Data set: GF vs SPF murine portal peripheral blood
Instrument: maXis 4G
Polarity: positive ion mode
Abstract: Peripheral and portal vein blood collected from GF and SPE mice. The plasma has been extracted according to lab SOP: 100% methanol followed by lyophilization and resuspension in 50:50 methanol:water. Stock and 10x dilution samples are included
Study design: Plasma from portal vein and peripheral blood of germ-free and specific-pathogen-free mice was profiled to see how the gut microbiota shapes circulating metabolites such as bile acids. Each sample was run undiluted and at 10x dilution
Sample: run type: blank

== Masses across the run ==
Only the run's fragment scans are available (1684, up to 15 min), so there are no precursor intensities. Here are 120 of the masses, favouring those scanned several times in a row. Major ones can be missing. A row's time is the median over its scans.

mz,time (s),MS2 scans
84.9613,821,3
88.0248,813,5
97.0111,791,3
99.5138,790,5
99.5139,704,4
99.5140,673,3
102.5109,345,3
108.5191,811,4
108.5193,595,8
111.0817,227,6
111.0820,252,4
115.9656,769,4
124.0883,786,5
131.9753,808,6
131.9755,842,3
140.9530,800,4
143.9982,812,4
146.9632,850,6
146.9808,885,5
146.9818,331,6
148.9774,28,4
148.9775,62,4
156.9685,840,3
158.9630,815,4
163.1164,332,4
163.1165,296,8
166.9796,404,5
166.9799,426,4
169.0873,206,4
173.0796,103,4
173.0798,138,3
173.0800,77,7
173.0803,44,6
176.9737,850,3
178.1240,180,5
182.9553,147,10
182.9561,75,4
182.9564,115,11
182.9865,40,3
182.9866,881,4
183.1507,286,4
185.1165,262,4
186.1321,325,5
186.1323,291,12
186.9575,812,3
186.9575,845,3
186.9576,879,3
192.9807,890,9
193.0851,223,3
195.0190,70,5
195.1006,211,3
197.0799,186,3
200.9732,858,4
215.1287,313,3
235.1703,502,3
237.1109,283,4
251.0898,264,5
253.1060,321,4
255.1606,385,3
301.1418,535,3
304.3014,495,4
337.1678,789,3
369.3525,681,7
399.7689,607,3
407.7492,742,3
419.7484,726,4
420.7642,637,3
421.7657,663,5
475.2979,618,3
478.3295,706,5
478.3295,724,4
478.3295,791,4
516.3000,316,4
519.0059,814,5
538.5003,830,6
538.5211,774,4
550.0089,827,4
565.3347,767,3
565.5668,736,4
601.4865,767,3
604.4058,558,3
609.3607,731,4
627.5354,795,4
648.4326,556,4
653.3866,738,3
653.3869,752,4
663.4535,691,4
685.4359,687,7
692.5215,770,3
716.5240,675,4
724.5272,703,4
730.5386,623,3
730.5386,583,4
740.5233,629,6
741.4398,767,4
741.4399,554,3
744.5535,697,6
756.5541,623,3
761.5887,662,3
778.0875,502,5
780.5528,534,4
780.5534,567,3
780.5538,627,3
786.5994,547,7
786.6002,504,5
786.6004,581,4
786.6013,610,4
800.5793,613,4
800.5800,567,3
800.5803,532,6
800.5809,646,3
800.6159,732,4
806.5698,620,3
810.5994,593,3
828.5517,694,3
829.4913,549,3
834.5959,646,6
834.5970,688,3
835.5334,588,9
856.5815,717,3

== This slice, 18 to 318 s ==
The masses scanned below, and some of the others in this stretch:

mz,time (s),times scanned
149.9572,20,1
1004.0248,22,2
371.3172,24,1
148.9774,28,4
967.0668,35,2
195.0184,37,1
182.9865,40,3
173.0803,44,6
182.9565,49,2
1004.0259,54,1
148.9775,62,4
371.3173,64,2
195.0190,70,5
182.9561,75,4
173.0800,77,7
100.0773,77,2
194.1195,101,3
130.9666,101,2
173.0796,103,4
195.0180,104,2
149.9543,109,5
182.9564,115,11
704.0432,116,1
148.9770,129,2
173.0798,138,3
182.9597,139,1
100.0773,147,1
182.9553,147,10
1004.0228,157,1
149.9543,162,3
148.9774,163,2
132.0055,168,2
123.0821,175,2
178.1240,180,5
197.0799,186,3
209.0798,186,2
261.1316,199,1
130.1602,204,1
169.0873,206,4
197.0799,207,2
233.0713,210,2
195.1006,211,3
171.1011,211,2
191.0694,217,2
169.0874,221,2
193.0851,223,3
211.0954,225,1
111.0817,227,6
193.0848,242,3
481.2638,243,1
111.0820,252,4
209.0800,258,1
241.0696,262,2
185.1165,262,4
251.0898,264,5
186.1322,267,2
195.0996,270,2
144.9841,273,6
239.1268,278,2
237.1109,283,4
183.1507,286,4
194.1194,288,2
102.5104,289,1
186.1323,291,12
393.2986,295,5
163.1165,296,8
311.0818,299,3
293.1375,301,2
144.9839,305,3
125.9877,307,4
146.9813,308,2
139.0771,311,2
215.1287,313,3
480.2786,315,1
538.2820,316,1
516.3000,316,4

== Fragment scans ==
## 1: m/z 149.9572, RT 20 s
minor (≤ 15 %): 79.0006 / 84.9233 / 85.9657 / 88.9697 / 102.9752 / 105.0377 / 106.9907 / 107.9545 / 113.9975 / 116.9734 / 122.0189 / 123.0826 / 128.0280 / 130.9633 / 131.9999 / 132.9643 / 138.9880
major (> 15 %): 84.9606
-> Likely inorganic or metal-containing ion. Confidence 0.80.

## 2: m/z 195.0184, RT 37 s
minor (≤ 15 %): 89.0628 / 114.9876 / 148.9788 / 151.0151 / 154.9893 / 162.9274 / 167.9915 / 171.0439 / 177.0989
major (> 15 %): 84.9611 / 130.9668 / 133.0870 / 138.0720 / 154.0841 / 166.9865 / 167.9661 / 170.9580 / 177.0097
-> Neutral losses: H2O to 177.0097, C2H6O to 148.9788.

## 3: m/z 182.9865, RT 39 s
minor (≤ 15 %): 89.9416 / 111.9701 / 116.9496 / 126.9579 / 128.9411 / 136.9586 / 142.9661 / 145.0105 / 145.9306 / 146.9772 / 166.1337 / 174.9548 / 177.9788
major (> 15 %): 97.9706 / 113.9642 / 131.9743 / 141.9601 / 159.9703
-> Likely inorganic or metal-containing ion. Confidence 0.80.

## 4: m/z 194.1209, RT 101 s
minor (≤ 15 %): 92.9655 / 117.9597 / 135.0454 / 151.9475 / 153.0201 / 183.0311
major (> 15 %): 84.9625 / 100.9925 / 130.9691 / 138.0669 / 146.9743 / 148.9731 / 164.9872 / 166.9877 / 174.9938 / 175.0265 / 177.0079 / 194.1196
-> Unassigned.

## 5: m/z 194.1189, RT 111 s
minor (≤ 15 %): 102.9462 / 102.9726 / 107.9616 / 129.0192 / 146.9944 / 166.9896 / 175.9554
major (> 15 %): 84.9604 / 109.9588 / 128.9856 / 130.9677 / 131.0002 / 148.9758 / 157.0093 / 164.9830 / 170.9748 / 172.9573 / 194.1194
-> Tentative composition C11H16NO2+. The call may need more than this one scan. Much of the strong signal is not assigned to this ion.

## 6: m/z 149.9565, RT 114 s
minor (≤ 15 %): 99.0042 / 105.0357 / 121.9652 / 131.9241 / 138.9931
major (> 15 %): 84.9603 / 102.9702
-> Likely inorganic or metal-containing ion. Confidence 0.80.

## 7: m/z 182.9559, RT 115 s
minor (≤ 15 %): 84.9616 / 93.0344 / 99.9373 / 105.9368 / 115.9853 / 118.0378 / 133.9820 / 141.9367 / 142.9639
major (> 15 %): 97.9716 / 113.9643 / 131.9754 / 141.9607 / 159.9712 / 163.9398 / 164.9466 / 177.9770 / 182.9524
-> Likely inorganic or metal-containing ion. Confidence 0.80.

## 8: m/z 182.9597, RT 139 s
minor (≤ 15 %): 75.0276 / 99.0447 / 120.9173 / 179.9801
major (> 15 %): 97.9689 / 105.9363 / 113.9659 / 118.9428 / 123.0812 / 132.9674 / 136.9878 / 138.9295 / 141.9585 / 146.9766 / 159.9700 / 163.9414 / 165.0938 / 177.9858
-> Likely inorganic or metal-containing ion. Confidence 0.65.

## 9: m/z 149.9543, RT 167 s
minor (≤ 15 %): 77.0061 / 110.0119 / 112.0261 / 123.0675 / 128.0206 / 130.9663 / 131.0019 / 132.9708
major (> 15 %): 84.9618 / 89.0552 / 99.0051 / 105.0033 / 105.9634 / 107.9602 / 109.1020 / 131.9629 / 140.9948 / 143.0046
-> Likely inorganic or metal-containing ion. A better scan would help confirm this. Confidence 0.62.

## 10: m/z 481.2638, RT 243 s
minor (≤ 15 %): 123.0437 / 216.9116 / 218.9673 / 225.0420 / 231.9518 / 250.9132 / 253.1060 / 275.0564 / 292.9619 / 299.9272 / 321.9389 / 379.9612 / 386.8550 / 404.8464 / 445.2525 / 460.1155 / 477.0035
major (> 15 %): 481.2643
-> Tentative composition C20H42NaO11+. Another ion of the same compound would help confirm this.

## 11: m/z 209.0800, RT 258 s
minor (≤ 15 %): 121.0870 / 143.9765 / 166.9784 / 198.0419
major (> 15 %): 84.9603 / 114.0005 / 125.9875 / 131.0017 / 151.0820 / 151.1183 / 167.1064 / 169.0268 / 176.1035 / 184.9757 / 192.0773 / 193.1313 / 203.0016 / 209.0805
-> Unassigned.

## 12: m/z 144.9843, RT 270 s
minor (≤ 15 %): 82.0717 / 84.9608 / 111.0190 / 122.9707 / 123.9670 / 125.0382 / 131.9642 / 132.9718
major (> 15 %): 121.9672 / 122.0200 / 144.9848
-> Likely inorganic or metal-containing ion. A better scan would help confirm this. Confidence 0.61.

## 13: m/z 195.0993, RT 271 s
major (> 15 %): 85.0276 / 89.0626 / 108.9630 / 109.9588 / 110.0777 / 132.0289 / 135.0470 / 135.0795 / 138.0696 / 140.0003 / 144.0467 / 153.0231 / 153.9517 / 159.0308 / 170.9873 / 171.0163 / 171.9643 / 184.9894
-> Neutral losses: C2H4O2 to 135.0795. Tentative composition C9H16NaO3+. A better scan would help confirm this. Much of the strong signal is not assigned to this ion.

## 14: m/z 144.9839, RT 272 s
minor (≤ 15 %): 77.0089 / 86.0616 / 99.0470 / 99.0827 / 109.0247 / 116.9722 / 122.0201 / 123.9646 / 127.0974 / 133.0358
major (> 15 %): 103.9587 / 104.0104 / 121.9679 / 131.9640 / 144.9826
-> Likely chromium adduct ion: CrC2H7NO3+. A better scan would help confirm this. Confidence 0.84.

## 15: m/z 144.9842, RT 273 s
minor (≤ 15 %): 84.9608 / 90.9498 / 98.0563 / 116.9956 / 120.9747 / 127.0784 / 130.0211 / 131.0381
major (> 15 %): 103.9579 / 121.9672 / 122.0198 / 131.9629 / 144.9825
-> Likely chromium adduct ion: CrC2H7NO3+. Confidence 0.86.

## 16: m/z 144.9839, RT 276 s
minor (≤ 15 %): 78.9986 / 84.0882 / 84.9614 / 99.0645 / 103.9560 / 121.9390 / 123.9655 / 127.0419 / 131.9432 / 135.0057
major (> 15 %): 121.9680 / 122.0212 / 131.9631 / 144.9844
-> Likely chromium adduct ion: CrC2H7NO3+. A better scan would help confirm this. Confidence 0.84.

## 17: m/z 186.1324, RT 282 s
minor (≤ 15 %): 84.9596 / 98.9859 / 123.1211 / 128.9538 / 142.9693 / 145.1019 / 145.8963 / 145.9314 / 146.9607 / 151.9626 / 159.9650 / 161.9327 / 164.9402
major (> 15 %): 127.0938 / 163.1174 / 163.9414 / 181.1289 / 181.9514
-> Not annotated.

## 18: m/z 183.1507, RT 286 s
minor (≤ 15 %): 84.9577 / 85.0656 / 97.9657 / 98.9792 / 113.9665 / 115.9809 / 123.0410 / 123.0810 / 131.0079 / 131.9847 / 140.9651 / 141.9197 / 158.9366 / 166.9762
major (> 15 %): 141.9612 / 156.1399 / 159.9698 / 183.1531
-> Neutral losses: HCN to 156.1399.

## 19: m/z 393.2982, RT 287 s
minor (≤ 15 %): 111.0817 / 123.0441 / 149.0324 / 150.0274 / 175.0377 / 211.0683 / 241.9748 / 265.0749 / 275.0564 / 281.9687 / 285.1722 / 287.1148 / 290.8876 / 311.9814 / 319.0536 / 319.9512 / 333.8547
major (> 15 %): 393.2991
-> Tentative composition C22H42NaO4+. Another ion of the same compound would help confirm this.

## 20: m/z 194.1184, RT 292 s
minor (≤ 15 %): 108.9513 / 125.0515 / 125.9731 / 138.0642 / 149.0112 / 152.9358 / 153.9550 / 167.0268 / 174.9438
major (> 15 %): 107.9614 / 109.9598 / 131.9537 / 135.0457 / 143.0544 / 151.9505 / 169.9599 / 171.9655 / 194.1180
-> Neutral losses: C3H9N to 135.0457. Tentative composition C11H16NO2+. A better scan would help confirm this. Much of the strong signal is not assigned to this ion.

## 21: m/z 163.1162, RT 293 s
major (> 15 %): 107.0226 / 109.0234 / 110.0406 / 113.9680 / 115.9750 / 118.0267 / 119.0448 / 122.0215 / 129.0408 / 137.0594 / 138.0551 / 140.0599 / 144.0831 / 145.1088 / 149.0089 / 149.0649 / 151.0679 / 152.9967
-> No confident match or formula.

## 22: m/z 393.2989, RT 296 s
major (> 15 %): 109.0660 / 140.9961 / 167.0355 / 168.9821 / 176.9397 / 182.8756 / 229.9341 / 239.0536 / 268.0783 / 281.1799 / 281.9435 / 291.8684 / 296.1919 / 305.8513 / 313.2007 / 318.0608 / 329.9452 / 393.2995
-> Tentative composition C22H42NaO4+. Another ion of the same compound would help confirm this. Much of the strong signal is not assigned to this ion.

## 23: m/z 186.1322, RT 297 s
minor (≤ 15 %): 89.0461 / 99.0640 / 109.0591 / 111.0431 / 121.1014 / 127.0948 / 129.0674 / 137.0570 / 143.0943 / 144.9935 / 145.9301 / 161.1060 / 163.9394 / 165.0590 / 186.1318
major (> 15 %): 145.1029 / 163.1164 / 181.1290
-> No annotation.

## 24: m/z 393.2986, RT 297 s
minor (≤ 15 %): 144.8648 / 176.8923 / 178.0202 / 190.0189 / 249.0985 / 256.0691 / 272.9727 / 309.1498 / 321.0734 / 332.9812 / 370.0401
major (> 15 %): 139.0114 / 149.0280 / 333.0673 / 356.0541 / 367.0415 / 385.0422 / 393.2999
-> Tentative composition C22H42NaO4+. Another ion of the same compound would help confirm this. Much of the strong signal is not assigned to this ion.

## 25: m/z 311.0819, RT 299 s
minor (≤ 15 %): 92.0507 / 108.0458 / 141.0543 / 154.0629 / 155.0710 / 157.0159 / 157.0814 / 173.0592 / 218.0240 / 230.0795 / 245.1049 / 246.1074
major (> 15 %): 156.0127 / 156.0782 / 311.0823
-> Likely Sulfadimethoxine, COc1cc(NS(=O)(=O)c2ccc(N)cc2)nc(OC)n1 (C12H14N4O4S, [M+H]+). Confidence 0.79. Class: Benzene and substituted derivatives.
Chance of each structure for C12H14N4O4S [M+H]+: Sulfadimethoxine, COc1cc(NS(=O)(=O)c2ccc(N)cc2)nc(OC)n1 0.79; sulphamoprine, COc1cc(OC)nc(NS(=O)(=O)c2ccc(N)cc2)n1 0.09; Sulfadoxine, COc1ncnc(NS(=O)(=O)c2ccc(N)cc2)c1OC 0.05; other 0.07

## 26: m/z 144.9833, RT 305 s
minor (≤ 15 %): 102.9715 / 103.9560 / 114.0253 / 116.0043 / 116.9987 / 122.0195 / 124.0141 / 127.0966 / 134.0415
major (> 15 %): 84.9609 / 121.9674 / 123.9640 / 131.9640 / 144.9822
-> Likely inorganic or metal-containing ion. Confidence 0.80.

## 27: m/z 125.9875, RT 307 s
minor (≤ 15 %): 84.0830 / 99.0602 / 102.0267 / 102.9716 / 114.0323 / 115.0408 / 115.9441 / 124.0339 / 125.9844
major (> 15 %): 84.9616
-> Likely inorganic or metal-containing ion. Confidence 0.80.

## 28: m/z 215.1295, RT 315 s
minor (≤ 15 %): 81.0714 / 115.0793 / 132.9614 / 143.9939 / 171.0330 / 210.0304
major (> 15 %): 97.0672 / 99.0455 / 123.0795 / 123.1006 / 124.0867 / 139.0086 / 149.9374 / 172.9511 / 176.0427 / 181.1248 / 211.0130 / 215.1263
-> Not annotated.

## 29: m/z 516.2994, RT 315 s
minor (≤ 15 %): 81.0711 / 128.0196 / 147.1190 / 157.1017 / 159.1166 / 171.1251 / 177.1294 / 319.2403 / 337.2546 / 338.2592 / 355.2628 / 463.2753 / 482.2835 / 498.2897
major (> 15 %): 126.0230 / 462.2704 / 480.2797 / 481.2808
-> Tentative: taurohyocholic acid (C26H45NO7S, [M+H]+), C12(C)CCC3C(C(O)C(O)C4CC(O)CCC43C)C1CCC2C(C)CCC(=O)NCCS(=O)(=O)O, or a close isomer.

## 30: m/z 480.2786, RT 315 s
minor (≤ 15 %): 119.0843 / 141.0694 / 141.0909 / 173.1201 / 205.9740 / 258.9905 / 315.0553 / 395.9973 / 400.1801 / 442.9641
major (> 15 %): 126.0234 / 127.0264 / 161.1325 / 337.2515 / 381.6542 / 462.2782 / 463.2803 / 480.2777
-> Elutes with scan 29, and the two masses fit one molecule, C26H45NO7S, as [M+H]+ there and [M+H-2H2O]+ here. So this ion is probably C26H42NO5S+.

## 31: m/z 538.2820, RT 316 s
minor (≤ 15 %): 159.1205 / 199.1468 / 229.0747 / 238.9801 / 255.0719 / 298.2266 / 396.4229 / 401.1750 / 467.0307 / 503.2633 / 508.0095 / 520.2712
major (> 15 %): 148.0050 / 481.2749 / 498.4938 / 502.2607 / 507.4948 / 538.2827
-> Appears at about the same time as scan 29, and the two masses fit one molecule, C26H45NO7S, as [M+H]+ there and [M+Na]+ here. So this ion is probably C26H45NNaO7S+.

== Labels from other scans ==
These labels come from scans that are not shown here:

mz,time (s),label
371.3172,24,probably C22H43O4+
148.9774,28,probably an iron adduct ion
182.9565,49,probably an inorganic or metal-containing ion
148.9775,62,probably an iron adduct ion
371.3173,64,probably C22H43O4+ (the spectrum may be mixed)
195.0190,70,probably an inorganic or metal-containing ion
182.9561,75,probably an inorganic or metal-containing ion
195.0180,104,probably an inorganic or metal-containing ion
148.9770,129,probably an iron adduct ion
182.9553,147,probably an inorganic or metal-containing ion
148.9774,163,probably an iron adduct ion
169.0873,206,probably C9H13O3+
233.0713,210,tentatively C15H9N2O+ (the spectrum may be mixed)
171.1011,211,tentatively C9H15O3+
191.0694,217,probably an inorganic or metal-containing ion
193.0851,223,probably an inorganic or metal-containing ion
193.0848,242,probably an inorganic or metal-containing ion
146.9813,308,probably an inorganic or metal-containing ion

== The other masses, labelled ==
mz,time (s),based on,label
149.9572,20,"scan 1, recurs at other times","probably an inorganic or metal-containing ion (perhaps background, or a peak's tail)"
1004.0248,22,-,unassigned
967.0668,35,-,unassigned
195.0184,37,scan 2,unassigned
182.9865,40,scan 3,probably an inorganic or metal-containing ion
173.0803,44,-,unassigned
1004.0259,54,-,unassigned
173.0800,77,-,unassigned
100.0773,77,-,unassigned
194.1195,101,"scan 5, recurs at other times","tentatively C11H16NO2+ (the spectrum may be mixed) (perhaps background, or a peak's tail)"
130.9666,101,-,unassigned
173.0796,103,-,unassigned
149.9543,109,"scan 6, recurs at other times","probably an inorganic or metal-containing ion (perhaps background, or a peak's tail)"
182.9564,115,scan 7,probably an inorganic or metal-containing ion
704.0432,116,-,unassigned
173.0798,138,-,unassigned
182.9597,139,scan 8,probably an inorganic or metal-containing ion
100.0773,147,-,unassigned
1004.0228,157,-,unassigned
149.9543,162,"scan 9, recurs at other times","probably an inorganic or metal-containing ion (perhaps background, or a peak's tail)"
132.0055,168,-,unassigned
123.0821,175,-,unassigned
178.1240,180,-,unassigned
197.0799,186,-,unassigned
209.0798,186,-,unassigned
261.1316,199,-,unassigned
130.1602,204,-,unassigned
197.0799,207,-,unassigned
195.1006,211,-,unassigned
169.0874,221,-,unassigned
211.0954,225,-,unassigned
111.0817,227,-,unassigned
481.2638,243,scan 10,tentatively C20H42NaO11+
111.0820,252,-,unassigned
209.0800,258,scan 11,unassigned
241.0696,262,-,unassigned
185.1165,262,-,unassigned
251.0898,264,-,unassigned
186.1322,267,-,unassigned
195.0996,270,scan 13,tentatively C9H16NaO3+ (the spectrum may be mixed)
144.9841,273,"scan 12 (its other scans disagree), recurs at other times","probably an inorganic or metal-containing ion (perhaps background, or a peak's tail)"
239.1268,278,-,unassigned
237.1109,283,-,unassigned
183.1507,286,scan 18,unassigned
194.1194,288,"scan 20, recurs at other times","tentatively C11H16NO2+ (the spectrum may be mixed) (perhaps background, or a peak's tail)"
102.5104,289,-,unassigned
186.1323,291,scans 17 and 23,unassigned
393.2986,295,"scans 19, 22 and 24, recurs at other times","tentatively C22H42NaO4+ (perhaps background, or a peak's tail)"
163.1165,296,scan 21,unassigned
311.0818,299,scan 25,"likely Sulfadimethoxine, C12H14N4O4S [M+H]+, often an added standard"
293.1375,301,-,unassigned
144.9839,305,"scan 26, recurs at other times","probably an inorganic or metal-containing ion (perhaps background, or a peak's tail)"
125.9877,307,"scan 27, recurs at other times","probably an inorganic or metal-containing ion (perhaps background, or a peak's tail)"
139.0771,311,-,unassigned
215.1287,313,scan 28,unassigned
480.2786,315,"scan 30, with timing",probably [M+H-2H2O]+ of the molecule that gives 516.3000 (tentatively taurohyocholic acid or an isomer)
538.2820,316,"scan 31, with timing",probably [M+Na]+ of the molecule that gives 516.3000 (tentatively taurohyocholic acid or an isomer)
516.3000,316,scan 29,"tentatively taurohyocholic acid or an isomer, C26H45NO7S [M+H]+"

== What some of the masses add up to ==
- At 316 s, 3 masses probably come from one molecule, tentatively taurohyocholic acid or an isomer (C26H45NO7S): 516.3000 [M+H]+, 538.2820 [M+Na]+ and 480.2786 [M+H-2H2O]+.